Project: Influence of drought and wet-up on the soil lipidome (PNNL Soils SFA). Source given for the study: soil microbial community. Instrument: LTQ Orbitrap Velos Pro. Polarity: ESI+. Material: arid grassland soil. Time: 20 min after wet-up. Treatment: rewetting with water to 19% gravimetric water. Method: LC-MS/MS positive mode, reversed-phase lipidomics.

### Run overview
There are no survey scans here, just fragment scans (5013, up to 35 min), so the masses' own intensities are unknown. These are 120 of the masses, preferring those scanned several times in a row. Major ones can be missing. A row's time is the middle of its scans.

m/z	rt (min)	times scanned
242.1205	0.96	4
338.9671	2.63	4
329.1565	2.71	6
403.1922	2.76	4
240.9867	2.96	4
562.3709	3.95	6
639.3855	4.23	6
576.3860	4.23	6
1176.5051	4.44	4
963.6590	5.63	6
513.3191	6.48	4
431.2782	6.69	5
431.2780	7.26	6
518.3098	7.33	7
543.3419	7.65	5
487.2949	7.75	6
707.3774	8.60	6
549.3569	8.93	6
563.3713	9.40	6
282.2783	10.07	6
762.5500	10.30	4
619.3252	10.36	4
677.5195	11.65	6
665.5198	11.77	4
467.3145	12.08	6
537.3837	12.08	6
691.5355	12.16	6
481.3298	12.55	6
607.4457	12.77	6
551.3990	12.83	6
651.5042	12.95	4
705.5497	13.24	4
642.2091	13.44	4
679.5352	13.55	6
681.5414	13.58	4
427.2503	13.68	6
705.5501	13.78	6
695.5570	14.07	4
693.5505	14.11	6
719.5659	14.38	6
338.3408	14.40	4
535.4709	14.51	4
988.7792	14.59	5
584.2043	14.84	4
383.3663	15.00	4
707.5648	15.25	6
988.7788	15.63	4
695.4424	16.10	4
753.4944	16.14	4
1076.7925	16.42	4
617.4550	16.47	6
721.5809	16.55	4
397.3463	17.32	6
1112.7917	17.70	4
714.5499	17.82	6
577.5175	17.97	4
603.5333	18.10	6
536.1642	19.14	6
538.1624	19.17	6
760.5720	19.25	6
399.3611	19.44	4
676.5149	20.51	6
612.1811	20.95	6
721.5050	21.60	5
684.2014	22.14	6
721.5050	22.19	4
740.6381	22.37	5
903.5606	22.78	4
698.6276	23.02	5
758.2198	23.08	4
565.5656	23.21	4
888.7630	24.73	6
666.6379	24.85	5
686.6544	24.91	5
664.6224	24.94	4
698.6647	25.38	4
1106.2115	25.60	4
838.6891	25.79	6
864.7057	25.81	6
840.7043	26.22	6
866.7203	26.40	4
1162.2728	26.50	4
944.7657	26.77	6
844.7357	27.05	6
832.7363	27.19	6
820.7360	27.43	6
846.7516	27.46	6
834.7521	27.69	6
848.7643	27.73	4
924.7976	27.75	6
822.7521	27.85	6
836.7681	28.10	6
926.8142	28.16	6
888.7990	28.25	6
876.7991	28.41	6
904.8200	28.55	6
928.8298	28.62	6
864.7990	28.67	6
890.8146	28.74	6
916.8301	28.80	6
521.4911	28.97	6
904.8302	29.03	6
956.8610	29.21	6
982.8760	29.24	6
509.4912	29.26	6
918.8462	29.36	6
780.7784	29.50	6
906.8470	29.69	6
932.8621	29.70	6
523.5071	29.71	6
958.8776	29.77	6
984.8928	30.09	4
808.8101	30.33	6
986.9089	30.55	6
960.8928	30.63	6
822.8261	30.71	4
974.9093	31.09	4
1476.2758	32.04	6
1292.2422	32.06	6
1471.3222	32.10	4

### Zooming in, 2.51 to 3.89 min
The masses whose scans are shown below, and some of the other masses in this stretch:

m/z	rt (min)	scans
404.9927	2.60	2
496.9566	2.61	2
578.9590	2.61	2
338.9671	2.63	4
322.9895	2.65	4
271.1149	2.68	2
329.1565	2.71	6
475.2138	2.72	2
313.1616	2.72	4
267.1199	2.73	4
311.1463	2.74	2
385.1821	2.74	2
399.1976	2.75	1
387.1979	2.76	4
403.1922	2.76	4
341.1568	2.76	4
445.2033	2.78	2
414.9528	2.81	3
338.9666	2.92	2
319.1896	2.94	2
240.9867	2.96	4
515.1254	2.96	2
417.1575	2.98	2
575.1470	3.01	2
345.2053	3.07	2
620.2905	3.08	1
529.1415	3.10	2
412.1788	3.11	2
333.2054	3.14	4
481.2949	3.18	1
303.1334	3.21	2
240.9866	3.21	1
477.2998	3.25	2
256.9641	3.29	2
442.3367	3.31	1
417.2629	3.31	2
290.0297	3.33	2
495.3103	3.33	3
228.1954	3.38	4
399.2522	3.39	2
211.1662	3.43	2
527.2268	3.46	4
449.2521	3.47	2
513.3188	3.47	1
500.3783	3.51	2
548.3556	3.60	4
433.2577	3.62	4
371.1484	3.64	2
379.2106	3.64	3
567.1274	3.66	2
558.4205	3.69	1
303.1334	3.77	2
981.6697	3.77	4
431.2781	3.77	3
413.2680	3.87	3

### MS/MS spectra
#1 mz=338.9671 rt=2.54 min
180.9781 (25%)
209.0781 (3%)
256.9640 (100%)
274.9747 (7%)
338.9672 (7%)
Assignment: Unknown.

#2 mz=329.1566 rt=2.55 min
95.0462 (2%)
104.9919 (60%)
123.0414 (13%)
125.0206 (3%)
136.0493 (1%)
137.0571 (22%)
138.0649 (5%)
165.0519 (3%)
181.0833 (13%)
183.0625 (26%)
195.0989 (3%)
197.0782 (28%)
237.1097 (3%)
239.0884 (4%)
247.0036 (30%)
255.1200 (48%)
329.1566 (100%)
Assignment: Ion formula probably C14H26NaO7+. This ion alone may not settle the call. (p = 0.71).
Fragment ions: 123.0414 C5H8NaO2+; 125.0206 C4H6NaO3+; 137.0571 C6H10NaO2+; 165.0519 C7H10NaO3+; 181.0833 C8H14NaO3+; 183.0625 C7H12NaO4+; 195.0989 C9H16NaO3+; 197.0782 C8H14NaO4+; 237.1097 C11H18NaO4+ (C3H8O3 lost); 239.0884 C10H16NaO5+ (C4H10O2 lost); 255.1200 C11H20NaO5+ (C3H6O2 lost); 329.1566 C14H26NaO7+ (precursor)

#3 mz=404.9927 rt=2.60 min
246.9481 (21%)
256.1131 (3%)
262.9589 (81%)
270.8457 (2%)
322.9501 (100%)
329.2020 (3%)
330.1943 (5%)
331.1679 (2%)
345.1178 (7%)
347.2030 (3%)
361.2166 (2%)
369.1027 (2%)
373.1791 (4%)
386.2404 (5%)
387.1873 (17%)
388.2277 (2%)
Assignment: Formula candidates: C17H10ClN2O6S+, score 0.17.

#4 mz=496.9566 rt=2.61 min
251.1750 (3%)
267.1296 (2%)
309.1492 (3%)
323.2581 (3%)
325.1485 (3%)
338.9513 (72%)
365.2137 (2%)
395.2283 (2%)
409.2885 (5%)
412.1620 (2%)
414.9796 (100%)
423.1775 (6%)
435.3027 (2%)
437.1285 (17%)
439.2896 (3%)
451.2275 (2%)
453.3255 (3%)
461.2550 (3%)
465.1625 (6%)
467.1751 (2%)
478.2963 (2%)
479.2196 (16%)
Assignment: Reads as inorganic or metal-containing ion. This scan alone may not settle the call. (p = 0.78)

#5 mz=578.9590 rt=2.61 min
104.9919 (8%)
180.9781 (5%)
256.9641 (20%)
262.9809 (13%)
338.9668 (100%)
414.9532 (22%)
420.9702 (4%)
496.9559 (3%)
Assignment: Reads as inorganic or metal-containing ion. (p = 0.80)

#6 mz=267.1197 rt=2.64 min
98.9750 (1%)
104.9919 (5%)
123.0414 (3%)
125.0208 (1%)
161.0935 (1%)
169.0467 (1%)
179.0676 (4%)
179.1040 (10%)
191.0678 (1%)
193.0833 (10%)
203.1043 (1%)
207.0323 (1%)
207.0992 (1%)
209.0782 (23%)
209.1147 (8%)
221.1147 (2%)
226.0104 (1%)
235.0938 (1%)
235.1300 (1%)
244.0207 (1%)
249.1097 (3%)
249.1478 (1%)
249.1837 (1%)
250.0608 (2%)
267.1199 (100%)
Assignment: Ion formula probably C12H20NaO5+. (p = 0.72).
Fragment ions: 123.0414 C5H8NaO2+; 179.0676 C8H12NaO3+ (C4H8O2 lost); 179.1040 C9H16NaO2+ (C3H4O3 lost); 191.0678 C9H12NaO3+ (C3H8O2 lost); 193.0833 C9H14NaO3+ (C3H6O2 lost); 209.0782 C9H14NaO4+ (C3H6O lost); 209.1147 C10H18NaO3+ (C2H2O2 lost); 221.1147 C11H18NaO3+ (CH2O2 lost); 249.1097 C12H18NaO4+ (H2O lost); 267.1199 C12H20NaO5+ (precursor)

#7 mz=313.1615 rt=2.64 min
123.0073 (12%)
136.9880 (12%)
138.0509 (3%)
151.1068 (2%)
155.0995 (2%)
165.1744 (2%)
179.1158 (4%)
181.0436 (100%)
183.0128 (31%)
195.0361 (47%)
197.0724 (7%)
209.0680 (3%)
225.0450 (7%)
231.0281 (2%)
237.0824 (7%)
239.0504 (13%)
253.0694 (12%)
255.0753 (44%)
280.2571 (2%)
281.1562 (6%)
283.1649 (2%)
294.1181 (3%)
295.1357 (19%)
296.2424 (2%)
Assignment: Ion formula probably C14H26NaO6+. This scan alone may not settle the call. Some main peaks are unassigned, so the spectrum may be mixed.

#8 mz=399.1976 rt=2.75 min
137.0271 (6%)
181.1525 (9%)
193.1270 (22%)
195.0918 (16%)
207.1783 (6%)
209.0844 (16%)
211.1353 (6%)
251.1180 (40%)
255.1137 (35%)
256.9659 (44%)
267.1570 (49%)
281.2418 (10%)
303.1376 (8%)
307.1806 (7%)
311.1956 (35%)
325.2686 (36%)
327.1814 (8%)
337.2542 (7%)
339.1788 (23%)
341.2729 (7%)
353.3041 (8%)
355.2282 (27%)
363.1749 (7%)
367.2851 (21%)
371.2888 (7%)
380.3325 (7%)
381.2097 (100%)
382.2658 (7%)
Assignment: Mass differences fit C5H8O4 to 267.1570.

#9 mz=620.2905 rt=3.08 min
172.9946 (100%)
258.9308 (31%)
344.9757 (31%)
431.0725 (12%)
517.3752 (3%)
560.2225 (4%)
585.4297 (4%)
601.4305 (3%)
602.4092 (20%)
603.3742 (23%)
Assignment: Ion formula probably C28H46NO14+. This scan alone may not settle the call. Some main peaks are unassigned, so the spectrum may be mixed.

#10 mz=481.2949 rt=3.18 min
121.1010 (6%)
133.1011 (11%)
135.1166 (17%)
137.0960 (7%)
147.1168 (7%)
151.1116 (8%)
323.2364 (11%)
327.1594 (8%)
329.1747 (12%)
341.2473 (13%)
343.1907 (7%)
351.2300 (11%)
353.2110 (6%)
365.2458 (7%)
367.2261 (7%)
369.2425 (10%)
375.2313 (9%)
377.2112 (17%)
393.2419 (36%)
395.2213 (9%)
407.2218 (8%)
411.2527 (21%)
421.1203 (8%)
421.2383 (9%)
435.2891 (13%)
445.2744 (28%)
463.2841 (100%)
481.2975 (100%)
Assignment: Mass differences fit H2O to 463.2841, 2 H2O to 445.2744, CH2O2 to 435.2891. Formula candidates: C30H41O5+, score 0.89. If C30H41O5+: fragments: 463.2841 C30H39O4+, 445.2744 C30H37O3+, 435.2891 C29H39O3+, 421.2383 C27H33O4+, 411.2527 C26H35O4+, 407.2218 C26H31O4+, 395.2213 C25H31O4+, 393.2419 C26H33O3+, 377.2112 C25H29O3+, 375.2313 C26H31O2+, 369.2425 C24H33O3+, 367.2261 C24H31O3+, 365.2458 C25H33O2+, 353.2110 C23H29O3+, 351.2300 C24H31O2+, 343.1907 C21H27O4+, 341.2473 C23H33O2+, 329.1747 C20H25O4+, 327.1594 C20H23O4+, 323.2364 C23H31O+, 151.1116 C10H15O+, 147.1168 C11H15+, 137.0960 C9H13O+, 135.1166 C10H15+, 133.1011 C10H13+, 121.1010 C9H13+.

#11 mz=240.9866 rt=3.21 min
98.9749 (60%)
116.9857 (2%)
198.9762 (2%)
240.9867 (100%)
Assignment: Reads as inorganic or metal-containing ion. (p = 0.80)

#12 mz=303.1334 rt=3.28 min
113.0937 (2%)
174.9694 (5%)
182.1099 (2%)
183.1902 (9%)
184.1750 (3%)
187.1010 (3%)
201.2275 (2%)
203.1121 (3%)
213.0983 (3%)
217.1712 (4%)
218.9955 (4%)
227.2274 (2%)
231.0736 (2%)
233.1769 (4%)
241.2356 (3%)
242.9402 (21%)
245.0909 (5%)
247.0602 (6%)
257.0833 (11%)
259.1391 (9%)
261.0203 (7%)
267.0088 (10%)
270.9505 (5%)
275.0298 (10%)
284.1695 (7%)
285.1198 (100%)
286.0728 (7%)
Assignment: Ion formula probably C16H19N2O4+. This scan alone may not settle the call.

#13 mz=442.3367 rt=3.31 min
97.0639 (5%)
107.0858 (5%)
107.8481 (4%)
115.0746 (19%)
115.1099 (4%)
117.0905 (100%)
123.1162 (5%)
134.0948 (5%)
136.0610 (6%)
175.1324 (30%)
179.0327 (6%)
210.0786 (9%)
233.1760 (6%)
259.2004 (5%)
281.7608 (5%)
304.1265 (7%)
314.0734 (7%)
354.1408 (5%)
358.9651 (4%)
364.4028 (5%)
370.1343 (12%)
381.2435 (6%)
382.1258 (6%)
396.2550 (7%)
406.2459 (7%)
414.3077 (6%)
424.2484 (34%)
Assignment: [M+NH4]+ of C21H44O8, probably PPG (7), CC(O)COC(C)COC(C)COC(C)COC(C)COC(C)COC(C)CO. (p = 0.73). Class: Organooxygen compounds.
Chance of each structure for C21H44O8 [M+NH4]+: PPG (7), CC(O)COC(C)COC(C)COC(C)COC(C)COC(C)COC(C)CO, p=73%; none of these, p=27%
Fragment ions: 97.0639 C6H9O+; 107.0858 C8H11+; 115.0746 C6H11O2+; 117.0905 C6H13O2+; 123.1162 C9H15+; 175.1324 C9H19O3+

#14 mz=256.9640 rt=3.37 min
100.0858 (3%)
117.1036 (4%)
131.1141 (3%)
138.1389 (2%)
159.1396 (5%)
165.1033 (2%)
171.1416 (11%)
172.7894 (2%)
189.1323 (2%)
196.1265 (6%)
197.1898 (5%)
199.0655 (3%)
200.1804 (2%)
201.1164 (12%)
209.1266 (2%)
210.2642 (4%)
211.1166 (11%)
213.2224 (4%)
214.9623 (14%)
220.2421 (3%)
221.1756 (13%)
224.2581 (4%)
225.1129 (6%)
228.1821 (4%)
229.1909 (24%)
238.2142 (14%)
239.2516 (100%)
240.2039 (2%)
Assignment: Reads as inorganic or metal-containing ion. This scan alone may not settle the call. (p = 0.78)

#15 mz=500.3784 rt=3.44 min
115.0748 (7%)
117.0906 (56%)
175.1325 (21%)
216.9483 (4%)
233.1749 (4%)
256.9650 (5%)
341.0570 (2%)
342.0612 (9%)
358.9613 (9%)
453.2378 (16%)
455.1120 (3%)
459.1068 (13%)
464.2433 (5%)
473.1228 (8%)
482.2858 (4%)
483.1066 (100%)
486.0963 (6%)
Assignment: Composition C24H54NO9+; not identified further. This scan alone may not settle the call. Some main peaks are unassigned, so the spectrum may be mixed.

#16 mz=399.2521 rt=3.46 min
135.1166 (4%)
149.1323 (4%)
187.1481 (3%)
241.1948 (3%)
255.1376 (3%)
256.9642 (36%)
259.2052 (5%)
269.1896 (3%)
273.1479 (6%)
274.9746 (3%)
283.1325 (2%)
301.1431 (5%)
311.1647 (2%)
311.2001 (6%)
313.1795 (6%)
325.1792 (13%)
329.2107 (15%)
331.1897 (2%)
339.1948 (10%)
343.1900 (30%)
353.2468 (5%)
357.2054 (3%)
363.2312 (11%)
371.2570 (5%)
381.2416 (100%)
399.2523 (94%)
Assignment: Ion C25H35O4+, likely [M+H]+ of C25H34O4; structure open. (p = 0.75).
Chance of each structure for C25H34O4 [M+H]+: C=C(C)C1CC23C(=O)C(C(=O)C(C)C)=C(O)C(CC=C(C)C)(CC2C1(C)C)C3=O, p=14%; CC(C)=CCC1(CC=C(C)C)C(=O)C(C(=O)C(C)C)=C(O)C2=C1OC(C)(C)C=C2, p=5%; none of these, p=81%
Fragment ions: 149.1323 C11H17+; 259.2052 C18H27O+; 273.1479 C17H21O3+; 301.1431 C18H21O4+ (C7H14 lost); 311.2001 C21H27O2+ (C4H8O2 lost); 313.1795 C20H25O3+ (C5H10O lost); 325.1792 C21H25O3+ (C4H10O lost); 329.2107 C21H29O3+ (C4H6O lost); 339.1948 C22H27O3+ (C3H8O lost); 343.1900 C21H27O4+ (C4H8 lost); 353.2468 C24H33O2+ (CH2O2 lost); 363.2312 C25H31O2+ (2 H2O lost); 371.2570 C24H35O3+ (CO lost); 381.2416 C25H33O3+ (H2O lost); 399.2523 C25H35O4+ (precursor)

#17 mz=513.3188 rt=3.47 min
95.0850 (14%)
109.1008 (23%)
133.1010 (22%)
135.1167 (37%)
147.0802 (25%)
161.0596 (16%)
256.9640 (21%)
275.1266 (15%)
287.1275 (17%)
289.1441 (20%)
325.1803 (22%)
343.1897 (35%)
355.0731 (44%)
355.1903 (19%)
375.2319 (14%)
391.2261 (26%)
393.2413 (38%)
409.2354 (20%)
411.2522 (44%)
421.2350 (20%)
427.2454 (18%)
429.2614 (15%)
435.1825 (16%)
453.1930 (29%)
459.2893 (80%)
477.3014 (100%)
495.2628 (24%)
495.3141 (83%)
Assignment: Ion C31H45O6+, likely [M+H]+ of C31H44O6; structure open. (p = 0.93).
Fragment ions: 95.0850 C7H11+; 109.1008 C8H13+; 133.1010 C10H13+; 135.1167 C10H15+; 147.0802 C10H11O+; 161.0596 C10H9O2+; 275.1266 C16H19O4+; 287.1275 C17H19O4+; 325.1803 C21H25O3+; 343.1897 C21H27O4+; 355.1903 C22H27O4+; 393.2413 C26H33O3+; 409.2354 C26H33O4+; 411.2522 C26H35O4+; 427.2454 C26H35O5+ (C5H10O lost); 429.2614 C26H37O5+ (C5H8O lost); 459.2893 C31H39O3+ (3 H2O lost)

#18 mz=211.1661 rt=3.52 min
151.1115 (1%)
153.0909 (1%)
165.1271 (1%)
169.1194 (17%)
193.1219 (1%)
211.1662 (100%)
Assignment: Ion formula probably C9H19N6+. (p = 0.68).
Fragment ions: 169.1194 C6H13N6+ (C3H6 lost); 211.1662 C9H19N6+ (precursor)

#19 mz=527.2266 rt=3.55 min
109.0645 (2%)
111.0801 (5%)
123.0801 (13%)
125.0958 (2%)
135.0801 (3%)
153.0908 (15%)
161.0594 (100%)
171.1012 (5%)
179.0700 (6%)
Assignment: Formula candidates: C29H35O9+, score 0.86. If C29H35O9+: peaks explained: 179.0700 C10H11O3+, 171.1012 C9H15O3+, 161.0594 C10H9O2+, 153.0908 C9H13O2+, 123.0801 C8H11O+, 111.0801 C7H11O+.

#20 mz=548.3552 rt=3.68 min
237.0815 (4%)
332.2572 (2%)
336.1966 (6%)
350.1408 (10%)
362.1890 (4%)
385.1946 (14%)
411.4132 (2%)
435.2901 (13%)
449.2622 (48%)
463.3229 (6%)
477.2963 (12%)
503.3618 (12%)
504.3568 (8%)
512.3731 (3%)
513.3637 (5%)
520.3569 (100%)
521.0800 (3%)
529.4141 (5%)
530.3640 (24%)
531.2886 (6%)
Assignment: Ion C27H46N7O5+, likely [M+H]+ of C27H45N7O5; structure open. This scan alone may not settle the call. (p = 0.74).
Fragment ions: 336.1966 C11H26N7O5+; 449.2622 C22H35N5O5+•; 477.2963 C27H37N6O2+; 520.3569 C26H46N7O4+ (CO lost)

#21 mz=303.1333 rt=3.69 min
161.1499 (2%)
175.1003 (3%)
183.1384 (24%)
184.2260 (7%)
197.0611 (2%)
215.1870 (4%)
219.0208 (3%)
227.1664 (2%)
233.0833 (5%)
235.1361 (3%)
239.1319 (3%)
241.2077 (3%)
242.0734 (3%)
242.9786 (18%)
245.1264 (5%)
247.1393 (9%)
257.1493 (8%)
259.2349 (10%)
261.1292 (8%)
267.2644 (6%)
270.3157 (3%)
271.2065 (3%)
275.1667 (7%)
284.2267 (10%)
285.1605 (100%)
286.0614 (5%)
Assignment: Ion formula probably C16H19N2O4+. This scan alone may not settle the call. Some main peaks are unassigned, so the spectrum may be mixed.

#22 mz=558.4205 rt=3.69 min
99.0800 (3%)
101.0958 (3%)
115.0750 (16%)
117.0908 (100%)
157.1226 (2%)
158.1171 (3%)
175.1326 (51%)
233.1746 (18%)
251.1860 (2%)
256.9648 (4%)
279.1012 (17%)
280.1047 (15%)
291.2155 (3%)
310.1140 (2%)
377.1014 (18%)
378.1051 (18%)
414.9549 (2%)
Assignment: [M+NH4]+ of C27H56O10, probably PPG (9), CC(O)COC(C)COC(C)COC(C)COC(C)COC(C)COC(C)COC(C)COC(C)CO. (p = 0.76).
Chance of each structure for C27H56O10 [M+NH4]+: PPG (9), CC(O)COC(C)COC(C)COC(C)COC(C)COC(C)COC(C)COC(C)COC(C)CO, p=76%; none of these, p=24%
Fragment ions: 115.0750 C6H11O2+; 117.0908 C6H13O2+; 175.1326 C9H19O3+; 233.1746 C12H25O4+

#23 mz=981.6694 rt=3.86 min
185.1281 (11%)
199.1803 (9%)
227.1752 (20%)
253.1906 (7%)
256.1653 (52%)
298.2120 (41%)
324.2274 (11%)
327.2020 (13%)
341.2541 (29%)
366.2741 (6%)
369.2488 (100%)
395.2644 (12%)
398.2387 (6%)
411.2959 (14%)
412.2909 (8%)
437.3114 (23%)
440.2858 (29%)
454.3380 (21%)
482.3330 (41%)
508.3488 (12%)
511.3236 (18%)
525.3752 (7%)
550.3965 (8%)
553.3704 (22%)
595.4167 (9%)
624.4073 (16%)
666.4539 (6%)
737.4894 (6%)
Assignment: Ion formula probably C48H89N10O11+. (p = 0.52).
Fragment ions: 185.1281 C9H17N2O2+; 199.1803 C11H23N2O+; 227.1752 C12H23N2O2+; 253.1906 C14H25N2O2+; 256.1653 C12H22N3O3+; 298.2120 C15H28N3O3+; 324.2274 C17H30N3O3+; 341.2541 C17H33N4O3+; 366.2741 C20H36N3O3+

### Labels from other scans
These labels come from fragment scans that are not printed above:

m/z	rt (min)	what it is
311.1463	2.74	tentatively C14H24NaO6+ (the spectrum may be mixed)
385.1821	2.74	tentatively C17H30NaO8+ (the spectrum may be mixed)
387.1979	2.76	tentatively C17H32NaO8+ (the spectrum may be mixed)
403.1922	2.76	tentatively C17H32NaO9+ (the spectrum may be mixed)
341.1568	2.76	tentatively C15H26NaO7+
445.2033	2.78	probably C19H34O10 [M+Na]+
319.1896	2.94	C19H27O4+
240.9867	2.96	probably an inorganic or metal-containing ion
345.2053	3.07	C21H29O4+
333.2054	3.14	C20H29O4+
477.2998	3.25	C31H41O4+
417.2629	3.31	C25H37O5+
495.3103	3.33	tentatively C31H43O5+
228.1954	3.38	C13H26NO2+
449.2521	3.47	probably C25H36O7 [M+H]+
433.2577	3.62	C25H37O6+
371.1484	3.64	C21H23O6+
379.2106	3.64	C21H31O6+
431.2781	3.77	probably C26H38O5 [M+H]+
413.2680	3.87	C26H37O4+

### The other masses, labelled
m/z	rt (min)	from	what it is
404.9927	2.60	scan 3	unlabelled
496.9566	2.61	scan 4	probably an inorganic or metal-containing ion
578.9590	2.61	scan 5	probably an inorganic or metal-containing ion
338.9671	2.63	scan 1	unlabelled
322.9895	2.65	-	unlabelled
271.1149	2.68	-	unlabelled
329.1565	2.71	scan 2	tentatively C14H26NaO7+
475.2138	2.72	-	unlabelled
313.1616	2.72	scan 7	tentatively C14H26NaO6+ (the spectrum may be mixed)
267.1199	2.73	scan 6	tentatively C12H20NaO5+
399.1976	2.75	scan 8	unlabelled
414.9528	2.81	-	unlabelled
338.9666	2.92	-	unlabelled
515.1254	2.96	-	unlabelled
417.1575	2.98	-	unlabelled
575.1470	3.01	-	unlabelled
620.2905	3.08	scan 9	tentatively C28H46NO14+ (the spectrum may be mixed)
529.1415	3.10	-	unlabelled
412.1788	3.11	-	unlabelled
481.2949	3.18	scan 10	unlabelled
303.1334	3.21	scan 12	tentatively C16H19N2O4+
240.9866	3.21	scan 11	probably an inorganic or metal-containing ion
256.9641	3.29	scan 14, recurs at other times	probably an inorganic or metal-containing ion (perhaps background, or a peak's tail)
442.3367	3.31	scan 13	likely PPG (7), C21H44O8 [M+NH4]+, usually a lab contaminant
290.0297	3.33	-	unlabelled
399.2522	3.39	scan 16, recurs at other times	probably C25H34O4 [M+H]+ (perhaps background, or a peak's tail)
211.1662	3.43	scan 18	tentatively C9H19N6+
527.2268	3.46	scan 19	unlabelled
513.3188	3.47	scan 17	probably C31H44O6 [M+H]+
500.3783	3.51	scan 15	probably C24H54NO9+ (the spectrum may be mixed)
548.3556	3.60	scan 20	probably C27H45N7O5 [M+H]+
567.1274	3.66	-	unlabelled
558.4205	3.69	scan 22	likely PPG (9), C27H56O10 [M+NH4]+, usually a lab contaminant
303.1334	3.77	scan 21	tentatively C16H19N2O4+ (the spectrum may be mixed)
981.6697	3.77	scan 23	tentatively C48H89N10O11+